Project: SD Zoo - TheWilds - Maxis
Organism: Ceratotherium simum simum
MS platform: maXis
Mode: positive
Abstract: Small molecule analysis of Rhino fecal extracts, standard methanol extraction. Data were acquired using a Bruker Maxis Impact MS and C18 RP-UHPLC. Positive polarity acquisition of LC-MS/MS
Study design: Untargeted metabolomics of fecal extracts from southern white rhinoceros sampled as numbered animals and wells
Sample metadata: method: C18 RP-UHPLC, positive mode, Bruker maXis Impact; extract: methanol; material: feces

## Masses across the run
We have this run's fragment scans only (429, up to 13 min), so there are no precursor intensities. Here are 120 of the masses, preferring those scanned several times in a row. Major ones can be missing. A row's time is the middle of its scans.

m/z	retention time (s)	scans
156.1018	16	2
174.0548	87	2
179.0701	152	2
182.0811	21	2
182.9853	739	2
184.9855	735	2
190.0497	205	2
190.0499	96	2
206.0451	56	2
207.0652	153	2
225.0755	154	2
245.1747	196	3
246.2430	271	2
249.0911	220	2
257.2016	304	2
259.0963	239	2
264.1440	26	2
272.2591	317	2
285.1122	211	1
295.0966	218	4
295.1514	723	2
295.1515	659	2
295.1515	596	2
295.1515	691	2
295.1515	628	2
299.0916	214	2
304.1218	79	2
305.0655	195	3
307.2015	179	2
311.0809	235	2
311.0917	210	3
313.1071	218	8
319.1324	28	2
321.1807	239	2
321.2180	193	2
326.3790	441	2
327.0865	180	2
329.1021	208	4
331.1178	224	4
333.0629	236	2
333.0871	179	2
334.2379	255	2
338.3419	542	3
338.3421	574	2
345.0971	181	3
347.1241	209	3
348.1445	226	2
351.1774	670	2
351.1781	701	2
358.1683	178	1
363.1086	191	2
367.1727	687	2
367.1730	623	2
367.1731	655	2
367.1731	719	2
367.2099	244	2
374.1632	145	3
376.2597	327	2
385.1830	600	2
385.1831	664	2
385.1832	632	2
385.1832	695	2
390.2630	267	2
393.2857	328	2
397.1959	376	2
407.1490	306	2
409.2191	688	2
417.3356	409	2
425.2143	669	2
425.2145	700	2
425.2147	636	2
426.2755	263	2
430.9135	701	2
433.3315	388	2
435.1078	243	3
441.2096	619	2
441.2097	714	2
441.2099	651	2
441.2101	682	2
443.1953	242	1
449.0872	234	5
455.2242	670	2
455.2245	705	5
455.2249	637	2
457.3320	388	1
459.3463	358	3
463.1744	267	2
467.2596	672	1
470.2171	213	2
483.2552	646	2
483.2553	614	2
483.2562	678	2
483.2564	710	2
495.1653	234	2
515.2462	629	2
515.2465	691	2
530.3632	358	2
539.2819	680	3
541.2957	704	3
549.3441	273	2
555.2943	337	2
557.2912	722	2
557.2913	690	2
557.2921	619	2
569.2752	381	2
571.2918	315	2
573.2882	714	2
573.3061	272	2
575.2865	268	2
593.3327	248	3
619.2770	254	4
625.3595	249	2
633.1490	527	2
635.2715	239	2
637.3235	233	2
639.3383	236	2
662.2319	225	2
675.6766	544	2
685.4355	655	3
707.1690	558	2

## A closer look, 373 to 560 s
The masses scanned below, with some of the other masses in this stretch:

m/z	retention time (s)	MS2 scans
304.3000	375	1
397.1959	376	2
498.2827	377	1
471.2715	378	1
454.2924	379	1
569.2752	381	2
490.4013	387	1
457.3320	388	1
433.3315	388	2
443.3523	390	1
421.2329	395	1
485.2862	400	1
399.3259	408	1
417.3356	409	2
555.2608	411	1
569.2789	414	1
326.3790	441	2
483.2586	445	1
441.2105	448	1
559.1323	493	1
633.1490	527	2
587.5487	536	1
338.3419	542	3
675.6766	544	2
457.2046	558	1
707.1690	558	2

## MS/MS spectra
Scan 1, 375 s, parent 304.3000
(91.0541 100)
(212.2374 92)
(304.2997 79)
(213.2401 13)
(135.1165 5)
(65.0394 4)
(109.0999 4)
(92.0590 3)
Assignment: The ion is C21H38N+. Estimated probability 1.00. Class: Benzene and substituted derivatives.
Peak formulas, by exact mass: 304.2997 = C21H38N+ (precursor) | 212.2374 = C14H30N+ loss of C7H8 | 135.1165 = C10H15+ | 91.0541 = C7H7+ | 65.0394 = C5H5+

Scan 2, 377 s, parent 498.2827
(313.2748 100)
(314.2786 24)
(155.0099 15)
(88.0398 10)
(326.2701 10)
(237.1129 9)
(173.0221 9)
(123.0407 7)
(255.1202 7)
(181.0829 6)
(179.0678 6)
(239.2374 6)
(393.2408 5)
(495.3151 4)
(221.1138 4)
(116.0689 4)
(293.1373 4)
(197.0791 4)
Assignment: The ion is C22H45NO9P+. Estimated probability 0.96. Class: Glycerophospholipids. A better scan would help confirm this.
Peak formulas, by exact mass: 393.2408 = C19H38O6P+ | 326.2701 = C19H36NO3+ | 313.2748 = C19H37O3+ | 239.2374 = C16H31O+ | 237.1129 = C13H17O4+ | 155.0099 = C3H8O5P+ | 88.0398 = C3H6NO2+

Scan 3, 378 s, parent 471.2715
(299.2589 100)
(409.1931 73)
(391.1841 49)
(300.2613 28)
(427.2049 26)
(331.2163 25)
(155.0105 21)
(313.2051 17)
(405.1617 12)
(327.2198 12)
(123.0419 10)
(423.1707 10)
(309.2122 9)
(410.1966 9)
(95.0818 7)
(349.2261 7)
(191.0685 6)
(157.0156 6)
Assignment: Tentative composition C21H44O9P+. A better scan would help confirm this.

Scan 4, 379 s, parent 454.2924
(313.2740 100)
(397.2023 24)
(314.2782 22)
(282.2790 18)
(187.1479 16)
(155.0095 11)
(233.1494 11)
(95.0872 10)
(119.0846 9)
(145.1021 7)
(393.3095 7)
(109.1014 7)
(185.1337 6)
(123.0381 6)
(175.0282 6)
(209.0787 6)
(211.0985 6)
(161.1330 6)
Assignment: Lipid: LPE 16:0 (C21H44NO7P, [M+H]+).
Peak formulas, by exact mass: 313.2740 = C19H37O3+ | 282.2790 = C18H36NO+ | 187.1479 = C14H19+ | 161.1330 = C12H17+ | 155.0095 = C3H8O5P+ | 145.1021 = C11H13+ | 119.0846 = C9H11+ | 109.1014 = C8H13+

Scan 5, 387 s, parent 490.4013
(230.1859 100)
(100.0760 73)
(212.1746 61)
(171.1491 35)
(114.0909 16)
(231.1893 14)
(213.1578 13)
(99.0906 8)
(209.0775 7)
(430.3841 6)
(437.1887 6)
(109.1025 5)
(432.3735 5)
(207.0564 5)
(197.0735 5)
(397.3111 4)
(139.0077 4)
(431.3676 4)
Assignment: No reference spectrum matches. Formula: undetermined. Small ions: 171.1491 C9H19N2O+, 100.0760 C5H10NO+.

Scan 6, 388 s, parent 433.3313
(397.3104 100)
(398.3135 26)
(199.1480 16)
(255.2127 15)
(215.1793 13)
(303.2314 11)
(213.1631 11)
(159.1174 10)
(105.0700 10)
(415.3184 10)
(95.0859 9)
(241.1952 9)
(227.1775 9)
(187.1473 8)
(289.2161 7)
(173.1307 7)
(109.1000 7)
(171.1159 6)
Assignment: C27H46O5, seen as [M+H-H2O]+. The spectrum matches trihydroxycholestanoic acid, CC(CCCC(C)C1CCC2C3C(O)CC4CC(O)CCC4(C)C3CC(O)C12C)C(=O)O (MSI level 2). Class: Lipids and lipid-like molecules / Steroids and steroid derivatives.
Peak formulas, by exact mass: 397.3104 = C27H41O2+ loss of 2 H2O | 303.2314 = C20H31O2+ | 289.2161 = C19H29O2+ | 241.1952 = C18H25+ | 215.1793 = C16H23+ | 213.1631 = C16H21+ | 199.1480 = C15H19+ | 187.1473 = C14H19+ | 159.1174 = C12H15+ | 105.0700 = C8H9+ | 95.0859 = C7H11+

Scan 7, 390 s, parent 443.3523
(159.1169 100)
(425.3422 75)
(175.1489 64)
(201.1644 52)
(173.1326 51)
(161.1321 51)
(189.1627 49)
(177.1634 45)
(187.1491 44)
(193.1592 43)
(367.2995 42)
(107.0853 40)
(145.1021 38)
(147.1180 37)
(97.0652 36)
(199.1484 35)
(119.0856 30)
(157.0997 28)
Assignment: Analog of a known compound (C=C(C)C1CCC2(C(=O)O)CCC3(C)C(CCC4C5(C)CCC(=O)C(C)(C)C5C(O)CC43C)C12); mass difference -27.9949, -CO. That gives C29H46O3 ([M+H]+). The formula is firmer than the structure.
Peak formulas, by exact mass: 425.3422 = C29H45O2+ loss of H2O | 201.1644 = C15H21+ | 199.1484 = C15H19+ | 193.1592 = C13H21O+ | 187.1491 = C14H19+ | 177.1634 = C13H21+ | 175.1489 = C13H19+ | 173.1326 = C13H17+ | 161.1321 = C12H17+ | 159.1169 = C12H15+ | 145.1021 = C11H13+ | 119.0856 = C9H11+ | 107.0853 = C8H11+

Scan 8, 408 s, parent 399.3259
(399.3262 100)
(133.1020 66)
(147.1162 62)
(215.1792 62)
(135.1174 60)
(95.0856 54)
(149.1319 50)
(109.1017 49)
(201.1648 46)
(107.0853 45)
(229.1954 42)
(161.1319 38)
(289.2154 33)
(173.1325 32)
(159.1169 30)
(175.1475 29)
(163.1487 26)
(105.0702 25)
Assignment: Ion C27H43O2+, likely [M+H-2H2O]+ of C27H46O4; structure open. Estimated probability 0.73. Class: Steroids and steroid derivatives.
Ranked candidates: 3beta,7beta-Dihydroxy-5beta-cholestan-26-oic acid, CC(CCCC(C)C1CCC2C3C(O)CC4CC(O)CCC4(C)C3CCC12C)C(=O)O as [M+H-2H2O]+ 0.21 | 3-hydroxy-5-cholestenoic acid, CC(CCCC(C)C1CCC2C3CC=C4CC(O)CCC4(C)C3CCC12C)C(=O)O as [M+H-H2O]+ 0.20 | other 0.59
Peak formulas, by exact mass: 399.3262 = C27H43O2+ (precursor) | 289.2154 = C19H29O2+ | 229.1954 = C17H25+ | 215.1792 = C16H23+ | 201.1648 = C15H21+ | 175.1475 = C13H19+ | 173.1325 = C13H17+ | 163.1487 = C12H19+ | 161.1319 = C12H17+ | 159.1169 = C12H15+ | 149.1319 = C11H17+ | 147.1162 = C11H15+ | 135.1174 = C10H15+ | 133.1020 = C10H13+ | 109.1017 = C8H13+ | 107.0853 = C8H11+ | 105.0702 = C8H9+ | 95.0856 = C7H11+

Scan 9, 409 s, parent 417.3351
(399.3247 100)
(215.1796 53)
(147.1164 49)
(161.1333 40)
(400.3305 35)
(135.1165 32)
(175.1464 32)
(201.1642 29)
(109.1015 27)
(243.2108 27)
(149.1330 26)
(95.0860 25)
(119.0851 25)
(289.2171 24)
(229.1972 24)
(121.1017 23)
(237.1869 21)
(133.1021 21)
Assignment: Appears at about the same time as scan 8, and the two masses fit one molecule, C27H46O4, as [M+H-2H2O]+ there and [M+H-H2O]+ here. So this ion is probably C27H45O3+.
Peak formulas, by exact mass: 399.3247 = C27H43O2+ loss of H2O | 289.2171 = C19H29O2+ | 243.2108 = C18H27+ | 215.1796 = C16H23+ | 201.1642 = C15H21+ | 161.1333 = C12H17+ | 149.1330 = C11H17+ | 147.1164 = C11H15+ | 135.1165 = C10H15+ | 133.1021 = C10H13+ | 121.1017 = C9H13+ | 119.0851 = C9H11+ | 109.1015 = C8H13+ | 95.0860 = C7H11+

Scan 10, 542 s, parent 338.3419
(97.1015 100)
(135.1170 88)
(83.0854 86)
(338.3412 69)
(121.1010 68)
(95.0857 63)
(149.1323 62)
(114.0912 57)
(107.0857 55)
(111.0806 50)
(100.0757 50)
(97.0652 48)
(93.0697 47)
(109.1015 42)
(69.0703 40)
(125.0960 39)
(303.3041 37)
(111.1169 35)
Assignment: The ion is C22H44NO+. Estimated probability 1.00. Class: Fatty Acyls.
Peak formulas, by exact mass: 338.3412 = C22H44NO+ (precursor) | 303.3041 = C22H39+ loss of H2O + NH3 | 149.1323 = C11H17+ | 135.1170 = C10H15+ | 125.0960 = C8H13O+ | 121.1010 = C9H13+ | 114.0912 = C6H12NO+ | 111.1169 = C8H15+ | 111.0806 = C7H11O+ | 109.1015 = C8H13+ | 107.0857 = C8H11+ | 100.0757 = C5H10NO+ | 97.1015 = C7H13+ | 97.0652 = C6H9O+ | 95.0857 = C7H11+ | 93.0697 = C7H9+ | 83.0854 = C6H11+ | 69.0703 = C5H9+

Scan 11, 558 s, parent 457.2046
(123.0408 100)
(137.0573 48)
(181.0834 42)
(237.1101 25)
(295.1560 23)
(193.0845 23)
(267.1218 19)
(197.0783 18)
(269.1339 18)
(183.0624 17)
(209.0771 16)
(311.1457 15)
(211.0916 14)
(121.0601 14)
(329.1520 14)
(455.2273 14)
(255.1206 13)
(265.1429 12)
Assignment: Ion C20H34NaO10+, likely [M+Na]+ of C20H34O10; structure open. Estimated probability 0.83.
Peak formulas, by exact mass: 311.1457 = C14H24NaO6+ | 267.1218 = C14H19O5+ | 265.1429 = C15H21O4+ | 255.1206 = C11H20NaO5+ | 237.1101 = C11H18NaO4+ | 197.0783 = C8H14NaO4+ | 193.0845 = C9H14NaO3+ | 183.0624 = C7H12NaO4+ | 181.0834 = C8H14NaO3+ | 137.0573 = C6H10NaO2+

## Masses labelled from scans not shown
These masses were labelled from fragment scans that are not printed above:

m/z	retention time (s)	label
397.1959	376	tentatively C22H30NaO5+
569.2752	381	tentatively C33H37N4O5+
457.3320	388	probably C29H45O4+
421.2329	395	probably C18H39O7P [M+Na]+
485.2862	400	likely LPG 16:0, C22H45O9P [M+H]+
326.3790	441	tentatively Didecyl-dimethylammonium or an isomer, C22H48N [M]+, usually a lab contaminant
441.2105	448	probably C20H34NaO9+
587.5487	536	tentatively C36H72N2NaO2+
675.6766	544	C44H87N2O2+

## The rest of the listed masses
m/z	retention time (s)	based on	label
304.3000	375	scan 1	C21H38N+
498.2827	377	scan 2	probably C22H45NO9P+
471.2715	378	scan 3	tentatively C21H44O9P+
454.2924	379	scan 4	LPE 16:0, C21H44NO7P [M+H]+
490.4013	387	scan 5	unlabelled
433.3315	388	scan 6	putatively trihydroxycholestanoic acid, C27H46O5 [M+H-H2O]+
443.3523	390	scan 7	probably C29H46O3 [M+H]+
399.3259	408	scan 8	probably C27H46O4 [M+H-2H2O]+
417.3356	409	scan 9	C27H45O3+
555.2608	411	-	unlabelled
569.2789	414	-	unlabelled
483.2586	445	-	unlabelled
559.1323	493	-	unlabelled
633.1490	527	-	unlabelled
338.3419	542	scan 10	C22H44NO+
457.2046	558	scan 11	probably C20H34O10 [M+Na]+
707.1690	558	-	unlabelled